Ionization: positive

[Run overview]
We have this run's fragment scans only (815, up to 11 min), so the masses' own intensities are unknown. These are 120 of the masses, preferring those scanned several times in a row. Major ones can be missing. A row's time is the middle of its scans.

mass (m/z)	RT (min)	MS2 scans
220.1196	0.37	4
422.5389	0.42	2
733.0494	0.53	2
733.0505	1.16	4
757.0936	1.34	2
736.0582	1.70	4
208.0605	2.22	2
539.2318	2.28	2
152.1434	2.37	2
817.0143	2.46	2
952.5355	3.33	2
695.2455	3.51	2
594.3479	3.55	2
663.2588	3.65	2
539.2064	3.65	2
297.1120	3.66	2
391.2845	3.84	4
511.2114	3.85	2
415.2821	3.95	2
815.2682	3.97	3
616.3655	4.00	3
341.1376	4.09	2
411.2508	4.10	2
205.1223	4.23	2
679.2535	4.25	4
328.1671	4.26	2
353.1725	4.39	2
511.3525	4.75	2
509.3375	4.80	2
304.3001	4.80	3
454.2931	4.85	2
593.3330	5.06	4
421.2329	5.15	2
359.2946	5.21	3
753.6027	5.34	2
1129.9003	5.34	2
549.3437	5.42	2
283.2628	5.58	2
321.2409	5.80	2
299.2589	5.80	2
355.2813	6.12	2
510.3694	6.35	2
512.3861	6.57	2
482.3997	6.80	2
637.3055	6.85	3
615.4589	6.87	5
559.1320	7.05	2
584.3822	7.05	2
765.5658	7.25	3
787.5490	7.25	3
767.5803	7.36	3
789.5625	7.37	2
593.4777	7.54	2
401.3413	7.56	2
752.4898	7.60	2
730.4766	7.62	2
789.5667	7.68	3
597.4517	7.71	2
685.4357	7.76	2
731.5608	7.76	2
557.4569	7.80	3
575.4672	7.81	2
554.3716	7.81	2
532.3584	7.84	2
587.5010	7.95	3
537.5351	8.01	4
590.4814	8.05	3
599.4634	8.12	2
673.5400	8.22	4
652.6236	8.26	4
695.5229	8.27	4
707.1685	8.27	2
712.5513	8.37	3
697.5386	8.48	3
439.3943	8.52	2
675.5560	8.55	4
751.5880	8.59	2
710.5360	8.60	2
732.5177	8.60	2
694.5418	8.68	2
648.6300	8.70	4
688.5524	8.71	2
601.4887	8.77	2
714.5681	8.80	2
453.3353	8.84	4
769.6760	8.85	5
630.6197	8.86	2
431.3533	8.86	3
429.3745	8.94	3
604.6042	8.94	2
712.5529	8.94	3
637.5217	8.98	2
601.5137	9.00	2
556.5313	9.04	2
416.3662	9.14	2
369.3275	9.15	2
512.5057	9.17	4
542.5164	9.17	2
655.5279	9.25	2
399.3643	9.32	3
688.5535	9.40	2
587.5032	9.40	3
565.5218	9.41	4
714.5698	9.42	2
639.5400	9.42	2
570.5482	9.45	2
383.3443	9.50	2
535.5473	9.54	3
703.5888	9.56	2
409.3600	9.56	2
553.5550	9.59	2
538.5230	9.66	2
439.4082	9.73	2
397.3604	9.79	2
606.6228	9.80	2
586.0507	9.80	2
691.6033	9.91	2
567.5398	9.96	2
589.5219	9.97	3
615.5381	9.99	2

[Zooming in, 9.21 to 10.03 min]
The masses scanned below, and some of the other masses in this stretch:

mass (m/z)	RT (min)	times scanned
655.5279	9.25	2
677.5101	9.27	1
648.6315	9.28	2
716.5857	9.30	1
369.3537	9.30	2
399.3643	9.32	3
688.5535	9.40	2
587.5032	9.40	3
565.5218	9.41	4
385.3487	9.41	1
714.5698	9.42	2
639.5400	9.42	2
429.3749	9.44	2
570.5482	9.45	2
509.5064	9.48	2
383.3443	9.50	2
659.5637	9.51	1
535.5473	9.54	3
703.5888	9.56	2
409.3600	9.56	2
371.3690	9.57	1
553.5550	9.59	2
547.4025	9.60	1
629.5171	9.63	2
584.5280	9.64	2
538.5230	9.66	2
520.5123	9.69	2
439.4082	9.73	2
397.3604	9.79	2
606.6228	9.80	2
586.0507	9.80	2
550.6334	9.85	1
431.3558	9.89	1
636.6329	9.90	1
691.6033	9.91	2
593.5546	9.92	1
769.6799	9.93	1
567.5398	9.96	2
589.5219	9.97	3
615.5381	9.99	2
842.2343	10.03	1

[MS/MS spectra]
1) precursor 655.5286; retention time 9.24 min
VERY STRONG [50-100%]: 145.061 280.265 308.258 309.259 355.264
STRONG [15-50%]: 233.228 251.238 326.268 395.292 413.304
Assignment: Ion C37H71N2O7+, likely [M+H]+ of C37H70N2O7; structure open. Confidence 0.97. Class: Carboxylic acids and derivatives.
Peak assignments: 395.292: C22H39N2O4+ | 355.264: C24H35O2+ | 326.268: C19H36NO3+ | 309.259: C23H33+ | 308.258: C19H34NO2+ | 251.238: C17H31O+ | 233.228: C17H29+ | 145.061: C5H9N2O3+

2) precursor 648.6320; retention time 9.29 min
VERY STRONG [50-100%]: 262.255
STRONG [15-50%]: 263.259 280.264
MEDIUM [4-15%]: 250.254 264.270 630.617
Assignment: Ion C42H82NO3+, likely [M+H]+ of C42H81NO3; structure open. Confidence 0.96.
Peak assignments: 630.617: C42H80NO2+ (loss of H2O) | 280.264: C18H34NO+ | 264.270: C18H34N+ | 262.255: C18H32N+ | 250.254: C17H32N+

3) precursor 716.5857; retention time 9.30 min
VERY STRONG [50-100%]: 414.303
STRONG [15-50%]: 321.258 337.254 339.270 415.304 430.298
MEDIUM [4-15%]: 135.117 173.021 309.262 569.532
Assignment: By mass alone: 135.117 C10H15+.

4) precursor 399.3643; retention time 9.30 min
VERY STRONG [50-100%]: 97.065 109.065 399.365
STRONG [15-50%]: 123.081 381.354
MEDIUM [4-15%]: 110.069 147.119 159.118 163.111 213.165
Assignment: Tentatively campest-4-en-3-one, CC(C)C(C)CCC(C)C1CCC2C3CCC4=CC(=O)CCC4(C)C3CCC12C (C28H46O, [M+H]+). Confidence 0.68. Class: Steroids and steroid derivatives.
Peak assignments: 399.365: C28H47O+ precursor | 381.354: C28H45+ (loss of H2O) | 213.165: C16H21+ | 163.111: C11H15O+ | 159.118: C12H15+ | 123.081: C8H11O+ | 109.065: C7H9O+ | 97.065: C6H9O+
Possible structures for C28H46O [M+H]+ (probability): campest-4-en-3-one, CC(C)C(C)CCC(C)C1CCC2C3CCC4=CC(=O)CCC4(C)C3CCC12C (0.68) | CCC(C)CCCC(C)C1CCC2C3CCC4=CC(=O)CCC4(C)C3CCC12C (0.03) | something else (0.29)

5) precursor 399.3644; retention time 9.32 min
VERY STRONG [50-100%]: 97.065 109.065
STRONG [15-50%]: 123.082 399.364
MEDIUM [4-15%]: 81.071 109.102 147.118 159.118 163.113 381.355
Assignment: Ion C28H47O+, likely [M+H]+ of C28H46O; structure open. This scan alone may not settle the call. Confidence 0.91.
Peak assignments: 399.364: C28H47O+ precursor | 163.113: C11H15O+ | 147.118: C11H15+ | 123.082: C8H11O+ | 109.102: C8H13+ | 109.065: C7H9O+ | 97.065: C6H9O+ | 81.071: C6H9+
Possible structures for C28H46O [M+H]+ (probability): campest-4-en-3-one, CC(C)C(C)CCC(C)C1CCC2C3CCC4=CC(=O)CCC4(C)C3CCC12C (0.43) | CCC(C)CCCC(C)C1CCC2C3CCC4=CC(=O)CCC4(C)C3CCC12C (0.09) | CCC(CCCC1CCC2C3CCC4=CC(=O)CCC4(C)C3CCC12C)C(C)C (0.04) | CC(C)CCCC(C)C1CCC2C3C(C)CC4=CC(=O)CCC4(C)C3CCC12C (0.04) | CC(C)CCCC(C)C1CCC2C3CC(C)C4=CC(=O)CCC4(C)C3CCC12C (0.04) | something else (0.36)

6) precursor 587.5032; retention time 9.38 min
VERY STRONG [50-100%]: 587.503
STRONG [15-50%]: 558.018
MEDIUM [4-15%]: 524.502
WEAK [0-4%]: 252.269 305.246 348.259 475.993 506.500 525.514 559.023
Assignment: Best ion formula, uncertain: C38H67O4+. This scan alone may not settle the call.

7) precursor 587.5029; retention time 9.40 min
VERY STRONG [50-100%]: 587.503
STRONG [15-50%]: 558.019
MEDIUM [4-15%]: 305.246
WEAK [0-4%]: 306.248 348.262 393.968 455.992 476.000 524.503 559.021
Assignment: Best ion formula, uncertain: C38H67O4+. This scan alone may not settle the call.

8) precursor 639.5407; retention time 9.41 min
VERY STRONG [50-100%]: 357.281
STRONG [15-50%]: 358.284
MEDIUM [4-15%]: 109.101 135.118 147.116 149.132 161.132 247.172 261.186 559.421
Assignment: By mass alone: 161.132 C12H17+, 149.132 C11H17+, 147.116 C11H15+, 135.118 C10H15+, 109.101 C8H13+.

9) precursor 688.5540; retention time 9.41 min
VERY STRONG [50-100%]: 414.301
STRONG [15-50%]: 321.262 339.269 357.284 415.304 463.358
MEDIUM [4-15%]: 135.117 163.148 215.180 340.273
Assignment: [M+H]+ of C42H73NO6; a weak lead is CCCCCCCCCCCCCCCC(=O)OC1CCC2(C)C(CCC3C2CC(O)C2(C)C(C(C)CCC(=O)NCC(=O)O)CCC32)C1 or something close to it. This scan alone may not settle the call. Confidence 0.53.
Peak assignments: 414.301: C26H40NO3+ | 339.269: C24H35O+ | 215.180: C16H23+ | 163.148: C12H19+ | 135.117: C10H15+

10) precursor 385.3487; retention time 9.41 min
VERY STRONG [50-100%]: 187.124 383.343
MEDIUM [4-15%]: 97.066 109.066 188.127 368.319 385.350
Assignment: By mass alone: 109.066 C7H9O+, 97.066 C6H9O+.

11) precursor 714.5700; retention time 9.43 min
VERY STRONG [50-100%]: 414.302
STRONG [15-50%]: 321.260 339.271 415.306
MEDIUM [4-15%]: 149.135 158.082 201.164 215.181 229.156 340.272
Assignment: Ion C44H76NO6+, likely [M+H]+ of C44H75NO6; structure open. Confidence 0.86. Class: Steroids and steroid derivatives. This scan alone may not settle the call.
Peak assignments: 414.302: C26H40NO3+ | 201.164: C15H21+ | 158.082: C7H12NO3+
Possible structures for C44H75NO6 [M+H]+ (probability): CCCCCCCCC=CCCCCCCCC(=O)OC1CCC2(C)C(CCC3C2CC(O)C2(C)C(C(C)CCC(=O)NCC(=O)O)CCC32)C1 (in silico) (0.12) | something else (0.88)

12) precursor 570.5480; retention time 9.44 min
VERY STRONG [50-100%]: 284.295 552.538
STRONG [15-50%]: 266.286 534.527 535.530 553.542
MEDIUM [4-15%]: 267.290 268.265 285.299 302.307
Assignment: A weak lead: Cer 35:0;O3, C35H71NO4, [M+H]+. Confidence 0.52.
Peak assignments: 552.538: C35H70NO3+ (loss of H2O) | 534.527: C35H68NO2+ (loss of 2 H2O) | 302.307: C18H40NO2+ | 284.295: C18H38NO+

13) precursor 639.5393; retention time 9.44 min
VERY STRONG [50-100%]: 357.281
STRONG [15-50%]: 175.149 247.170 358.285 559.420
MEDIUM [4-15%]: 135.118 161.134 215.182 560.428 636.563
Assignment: Unknown.

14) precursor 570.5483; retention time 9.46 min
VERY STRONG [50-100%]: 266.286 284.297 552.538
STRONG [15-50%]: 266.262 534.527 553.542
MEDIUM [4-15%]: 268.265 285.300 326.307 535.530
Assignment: A weak lead: Cer 35:0;O3, C35H71NO4, [M+H]+. Confidence 0.51.
Peak assignments: 552.538: C35H70NO3+ (loss of H2O) | 534.527: C35H68NO2+ (loss of 2 H2O) | 326.307: C20H40NO2+ | 284.297: C18H38NO+ | 268.265: C17H34NO+

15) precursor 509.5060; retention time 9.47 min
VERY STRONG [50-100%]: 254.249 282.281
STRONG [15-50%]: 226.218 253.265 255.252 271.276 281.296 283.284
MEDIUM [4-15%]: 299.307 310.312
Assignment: The ion is C32H65N2O2+. Confidence 0.99. Class: Fatty Acyls.
Peak assignments: 310.312: C20H40NO+ | 299.307: C18H39N2O+ | 281.296: C18H37N2+ | 271.276: C16H35N2O+ | 254.249: C16H32NO+ | 253.265: C16H33N2+ | 226.218: C14H28NO+

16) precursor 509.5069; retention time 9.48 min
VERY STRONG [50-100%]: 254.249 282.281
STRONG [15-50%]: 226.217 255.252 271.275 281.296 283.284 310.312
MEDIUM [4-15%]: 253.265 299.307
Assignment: [M+H]+ of C32H64N2O2; a weak lead is N-[2-(tetradecanoylamino)ethyl]hexadecanamide, CCCCCCCCCCCCCCCC(=O)NCCNC(=O)CCCCCCCCCCCCC or something close to it. Confidence 0.50. Class: Fatty Acyls.
Peak assignments: 310.312: C20H40NO+ | 299.307: C18H39N2O+ | 282.281: C18H36NO+ | 281.296: C18H37N2+ | 271.275: C16H35N2O+ | 254.249: C16H32NO+ | 253.265: C16H33N2+ | 226.217: C14H28NO+

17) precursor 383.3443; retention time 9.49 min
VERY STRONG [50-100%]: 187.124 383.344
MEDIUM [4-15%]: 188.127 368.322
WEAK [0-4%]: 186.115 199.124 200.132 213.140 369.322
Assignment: Best ion formula, uncertain: C26H43N2+. Confidence 0.82.
Peak assignments: 383.344: C26H43N2+ precursor | 213.140: C14H17N2+ | 199.124: C13H15N2+ | 187.124: C12H15N2+

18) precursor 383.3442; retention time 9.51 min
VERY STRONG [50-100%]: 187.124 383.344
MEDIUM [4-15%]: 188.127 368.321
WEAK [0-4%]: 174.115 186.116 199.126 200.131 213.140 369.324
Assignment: Best ion formula, uncertain: C26H43N2+. Confidence 0.82.
Peak assignments: 383.344: C26H43N2+ precursor | 368.321: C25H40N2+• | 213.140: C14H17N2+ | 187.124: C12H15N2+

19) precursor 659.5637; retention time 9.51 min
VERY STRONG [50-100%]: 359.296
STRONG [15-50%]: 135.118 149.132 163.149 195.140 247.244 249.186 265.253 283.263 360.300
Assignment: Ion C42H75O5+, likely [M+H]+ of C42H74O5; structure open. Confidence 0.79.
Peak assignments: 359.296: C24H39O2+ | 283.263: C18H35O2+ | 265.253: C18H33O+ | 249.186: C16H25O2+ | 163.149: C12H19+ | 149.132: C11H17+ | 135.118: C10H15+
Possible structures for C42H74O5 [M+H]+ (probability): CCCCCCC(O)CCCCCCCCCCC(=O)OC1CCC2(C)C(CCC3C2CCC2(C)C(C(C)CCC(=O)O)CCC32)C1 (in silico) (0.11) | CCCCCCC(O)CCCCCCCCCCC(=O)OC1CC2C(CCC3CCCCC32C)C2CCC(C(C)CCC(=O)O)C12C (in silico) (0.08) | something else (0.81)

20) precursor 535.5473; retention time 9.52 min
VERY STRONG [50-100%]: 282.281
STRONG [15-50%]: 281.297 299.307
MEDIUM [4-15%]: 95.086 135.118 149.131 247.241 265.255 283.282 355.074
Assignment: By mass alone: 135.118 C10H15+, 95.086 C7H11+.

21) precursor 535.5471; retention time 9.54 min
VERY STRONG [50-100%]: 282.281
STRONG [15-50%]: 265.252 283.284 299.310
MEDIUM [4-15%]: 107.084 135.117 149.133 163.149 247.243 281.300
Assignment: By mass alone: 163.149 C12H19+, 149.133 C11H17+, 135.117 C10H15+.

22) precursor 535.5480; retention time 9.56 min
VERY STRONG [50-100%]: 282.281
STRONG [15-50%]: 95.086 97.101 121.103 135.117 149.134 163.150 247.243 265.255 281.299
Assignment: By mass alone: 135.117 C10H15+, 97.101 C7H13+, 95.086 C7H11+.

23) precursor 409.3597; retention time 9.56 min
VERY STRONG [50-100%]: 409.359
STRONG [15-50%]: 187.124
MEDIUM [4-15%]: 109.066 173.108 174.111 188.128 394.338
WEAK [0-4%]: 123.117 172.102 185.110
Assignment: By mass alone: 123.117 C9H15+, 109.066 C7H9O+.

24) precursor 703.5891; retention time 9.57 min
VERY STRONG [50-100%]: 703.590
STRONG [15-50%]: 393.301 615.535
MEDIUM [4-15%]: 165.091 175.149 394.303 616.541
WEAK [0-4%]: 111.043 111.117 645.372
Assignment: By mass alone: 111.117 C8H15+.

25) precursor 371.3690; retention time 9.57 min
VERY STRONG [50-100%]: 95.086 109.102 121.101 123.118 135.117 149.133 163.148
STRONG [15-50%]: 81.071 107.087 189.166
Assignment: The ion is C27H47+. Confidence 1.00. Class: Steroids and steroid derivatives.
Peak assignments: 163.148: C12H19+ | 149.133: C11H17+ | 135.117: C10H15+ | 123.118: C9H15+ | 121.101: C9H13+ | 109.102: C8H13+ | 95.086: C7H11+

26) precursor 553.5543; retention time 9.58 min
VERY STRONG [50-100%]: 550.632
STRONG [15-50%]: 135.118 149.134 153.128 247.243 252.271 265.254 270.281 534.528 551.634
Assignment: By mass alone: 153.128 C10H17O+, 135.118 C10H15+.

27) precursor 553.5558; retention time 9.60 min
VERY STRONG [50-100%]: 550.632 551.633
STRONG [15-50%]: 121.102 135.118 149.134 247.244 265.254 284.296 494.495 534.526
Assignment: By mass alone: 135.118 C10H15+, 121.102 C9H13+.

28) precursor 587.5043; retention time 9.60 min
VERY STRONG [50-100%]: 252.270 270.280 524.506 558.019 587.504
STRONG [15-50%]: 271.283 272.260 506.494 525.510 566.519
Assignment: Best ion formula, uncertain: C38H67O4+. This scan alone may not settle the call. Some main peaks are unassigned, so the spectrum may be mixed.

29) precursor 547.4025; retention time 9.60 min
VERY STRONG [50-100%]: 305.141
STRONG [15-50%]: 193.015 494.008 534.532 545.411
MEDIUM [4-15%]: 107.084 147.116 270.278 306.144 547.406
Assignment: The ion is C33H55O6+. This scan alone may not settle the call. Some main peaks are unassigned, so the spectrum may be mixed.

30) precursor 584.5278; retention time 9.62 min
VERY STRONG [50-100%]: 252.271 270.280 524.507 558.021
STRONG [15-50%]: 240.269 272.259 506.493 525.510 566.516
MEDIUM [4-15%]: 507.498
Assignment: Ion C35H70NO5+, likely [M+H]+ of C35H69NO5; structure open. Confidence 0.95.
Peak assignments: 566.516: C35H68NO4+ (loss of H2O) | 524.507: C33H66NO3+ (loss of C2H4O2) | 506.493: C33H64NO2+ (loss of C2H6O3) | 272.259: C16H34NO2+ | 270.280: C17H36NO+ | 240.269: C16H34N+

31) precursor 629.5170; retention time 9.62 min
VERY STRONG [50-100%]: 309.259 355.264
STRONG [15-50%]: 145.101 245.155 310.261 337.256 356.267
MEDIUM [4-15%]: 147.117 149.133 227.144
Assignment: Ion C40H69O5+, likely [M+H]+ of C40H68O5; structure open. Confidence 0.93. Class: Steroids and steroid derivatives.
Peak assignments: 355.264: C24H35O2+ | 309.259: C23H33+ | 245.155: C16H21O2+ | 227.144: C16H19O+ | 149.133: C11H17+ | 147.117: C11H15+ | 145.101: C11H13+
Possible structures for C40H68O5 [M+H]+ (probability): CCCCCCCCCCCCCCCC(=O)OC1CCC2(C)C(CCC3C2CC(=O)C2(C)C(C(C)CCC(=O)O)CCC32)C1 (in silico) (0.15) | CCCCCCCCCCCCCCCC(=O)OC(=O)CCC(C)C1CCC2C3CCC4CC(O)CCC4(C)C3CC(=O)C12C (in silico) (0.03) | something else (0.82)

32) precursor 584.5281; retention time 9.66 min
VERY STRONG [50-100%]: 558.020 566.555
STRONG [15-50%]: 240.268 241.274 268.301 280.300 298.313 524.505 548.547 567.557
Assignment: Best ion formula, uncertain: C35H70NO5+. This scan alone may not settle the call. Some main peaks are unassigned, so the spectrum may be mixed.

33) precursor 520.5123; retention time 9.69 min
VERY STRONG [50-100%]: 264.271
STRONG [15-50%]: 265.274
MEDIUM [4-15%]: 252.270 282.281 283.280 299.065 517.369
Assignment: Best ion formula, uncertain: C34H66NO2+. This ion alone may not settle the call.

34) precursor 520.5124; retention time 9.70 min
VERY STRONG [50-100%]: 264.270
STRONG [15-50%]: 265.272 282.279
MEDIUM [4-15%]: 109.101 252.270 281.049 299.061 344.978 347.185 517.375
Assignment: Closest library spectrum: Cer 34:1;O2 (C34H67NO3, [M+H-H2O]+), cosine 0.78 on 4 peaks; too weak to name it.

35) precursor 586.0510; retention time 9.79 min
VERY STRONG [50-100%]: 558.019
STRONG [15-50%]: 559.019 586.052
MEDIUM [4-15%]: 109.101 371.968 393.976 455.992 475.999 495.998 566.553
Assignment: Precursor loses C2H4 to 558.019. By mass alone: 109.101 C8H13+.

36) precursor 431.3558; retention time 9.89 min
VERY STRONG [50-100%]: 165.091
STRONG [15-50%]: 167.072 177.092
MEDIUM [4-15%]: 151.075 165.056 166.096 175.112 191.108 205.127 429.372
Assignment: Candidate ion formulas, none certain: C25H51O3S+, score 0.16.

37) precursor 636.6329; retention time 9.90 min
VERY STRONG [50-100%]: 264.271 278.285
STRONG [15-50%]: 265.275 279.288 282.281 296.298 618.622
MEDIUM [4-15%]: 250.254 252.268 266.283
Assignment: Lipid: Cer 41:1;O2 (C41H81NO3, [M+H]+).
Peak assignments: 618.622: C41H80NO2+ (loss of H2O) | 278.285: C19H36N+ | 252.268: C17H34N+ | 250.254: C17H32N+

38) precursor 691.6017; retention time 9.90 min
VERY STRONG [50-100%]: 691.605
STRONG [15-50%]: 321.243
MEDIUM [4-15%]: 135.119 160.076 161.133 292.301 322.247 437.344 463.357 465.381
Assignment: Best ion formula, uncertain: C45H80NaO3+. This scan alone may not settle the call. Confidence 0.72.
Peak assignments: 691.605: C45H80NaO3+ precursor | 463.357: C30H48NaO2+ | 321.243: C20H33O3+ | 161.133: C12H17+

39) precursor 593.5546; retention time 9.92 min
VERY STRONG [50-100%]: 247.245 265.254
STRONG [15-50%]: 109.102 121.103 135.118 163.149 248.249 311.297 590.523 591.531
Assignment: No annotation.

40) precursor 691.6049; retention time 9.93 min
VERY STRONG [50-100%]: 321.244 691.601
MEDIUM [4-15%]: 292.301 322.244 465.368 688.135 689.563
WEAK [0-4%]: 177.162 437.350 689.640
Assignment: Best ion formula, uncertain: C45H80NaO3+. This scan alone may not settle the call. Confidence 0.72.
Peak assignments: 691.601: C45H80NaO3+ precursor | 321.244: C20H33O3+

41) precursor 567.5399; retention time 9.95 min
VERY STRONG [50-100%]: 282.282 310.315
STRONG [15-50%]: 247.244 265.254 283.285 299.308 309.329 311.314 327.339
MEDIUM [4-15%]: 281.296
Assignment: Unassigned.

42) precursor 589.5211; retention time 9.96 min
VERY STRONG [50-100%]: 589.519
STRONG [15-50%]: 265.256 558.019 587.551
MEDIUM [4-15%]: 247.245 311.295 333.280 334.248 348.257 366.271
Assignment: Unassigned.

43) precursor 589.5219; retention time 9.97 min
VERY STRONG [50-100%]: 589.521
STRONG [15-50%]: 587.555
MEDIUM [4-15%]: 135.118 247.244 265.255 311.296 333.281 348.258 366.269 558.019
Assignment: Unknown.

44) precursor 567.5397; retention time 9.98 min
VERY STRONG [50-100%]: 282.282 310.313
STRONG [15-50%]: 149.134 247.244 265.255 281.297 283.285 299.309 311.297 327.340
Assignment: No annotation.

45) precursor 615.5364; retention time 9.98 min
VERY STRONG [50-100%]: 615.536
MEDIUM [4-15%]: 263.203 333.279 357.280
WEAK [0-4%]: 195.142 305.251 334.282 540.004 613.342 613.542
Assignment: Best ion formula, uncertain: C40H71O4+.

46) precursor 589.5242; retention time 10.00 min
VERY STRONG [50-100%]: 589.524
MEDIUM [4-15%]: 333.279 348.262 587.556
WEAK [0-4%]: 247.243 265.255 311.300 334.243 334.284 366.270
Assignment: Not annotated.

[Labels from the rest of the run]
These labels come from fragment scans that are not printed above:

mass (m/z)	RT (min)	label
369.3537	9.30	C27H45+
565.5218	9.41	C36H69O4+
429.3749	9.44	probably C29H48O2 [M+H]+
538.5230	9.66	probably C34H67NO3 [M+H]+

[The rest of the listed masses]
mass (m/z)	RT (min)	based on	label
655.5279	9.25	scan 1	probably C37H70N2O7 [M+H]+
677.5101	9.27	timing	probably [M+Na]+ of the molecule that gives 655.5279 (C37H70N2O7)
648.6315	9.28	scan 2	probably C42H81NO3 [M+H]+
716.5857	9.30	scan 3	unknown
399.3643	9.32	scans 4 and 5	tentatively campest-4-en-3-one, C28H46O [M+H]+
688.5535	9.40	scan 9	tentatively CCCCCCCCCCCCCCCC(=O)OC1CCC2(C)C(CCC3C2CC(O)C2(C)C(C(C)CCC(=O)NCC(=O)O)CCC32)C1 or an isomer, C42H73NO6 [M+H]+
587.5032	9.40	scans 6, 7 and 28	tentatively C38H67O4+
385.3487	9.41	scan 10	unknown
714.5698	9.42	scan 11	probably C44H75NO6 [M+H]+
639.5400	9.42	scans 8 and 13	unknown
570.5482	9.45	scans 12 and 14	tentatively Cer 35:0;O3, C35H71NO4 [M+H]+
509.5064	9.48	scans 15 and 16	tentatively N-[2-(tetradecanoylamino)ethyl]hexadecanamide or an isomer, C32H64N2O2 [M+H]+, usually a lab contaminant
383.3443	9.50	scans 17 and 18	tentatively C26H43N2+
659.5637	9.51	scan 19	probably C42H74O5 [M+H]+
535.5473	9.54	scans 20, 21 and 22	unknown
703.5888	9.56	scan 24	unknown
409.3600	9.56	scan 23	unknown
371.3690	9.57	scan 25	C27H47+
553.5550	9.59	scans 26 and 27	unknown
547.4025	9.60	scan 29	probably C33H55O6+ (the spectrum may be mixed)
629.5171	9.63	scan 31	probably C40H68O5 [M+H]+
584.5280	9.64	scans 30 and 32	probably C35H69NO5 [M+H]+
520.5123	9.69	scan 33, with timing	probably [M+H-H2O]+ of the molecule that gives 538.5230 (C34H67NO3)
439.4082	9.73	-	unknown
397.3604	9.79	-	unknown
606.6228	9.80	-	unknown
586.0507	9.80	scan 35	unknown
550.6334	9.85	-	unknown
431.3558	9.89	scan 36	unknown
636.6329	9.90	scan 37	Cer 41:1;O2, C41H81NO3 [M+H]+
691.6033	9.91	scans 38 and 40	tentatively C45H80NaO3+
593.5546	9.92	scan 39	unknown
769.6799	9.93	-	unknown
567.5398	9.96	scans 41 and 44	unknown
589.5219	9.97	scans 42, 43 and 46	unknown
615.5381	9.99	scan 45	tentatively C40H71O4+
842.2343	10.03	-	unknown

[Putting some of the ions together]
- At 9.25 min, 2 masses probably come from one molecule, C37H70N2O7: 655.5279 [M+H]+ and 677.5101 [M+Na]+.
- At 9.66 min, 2 masses probably come from one molecule, C34H67NO3: 538.5230 [M+H]+ and 520.5123 [M+H-H2O]+.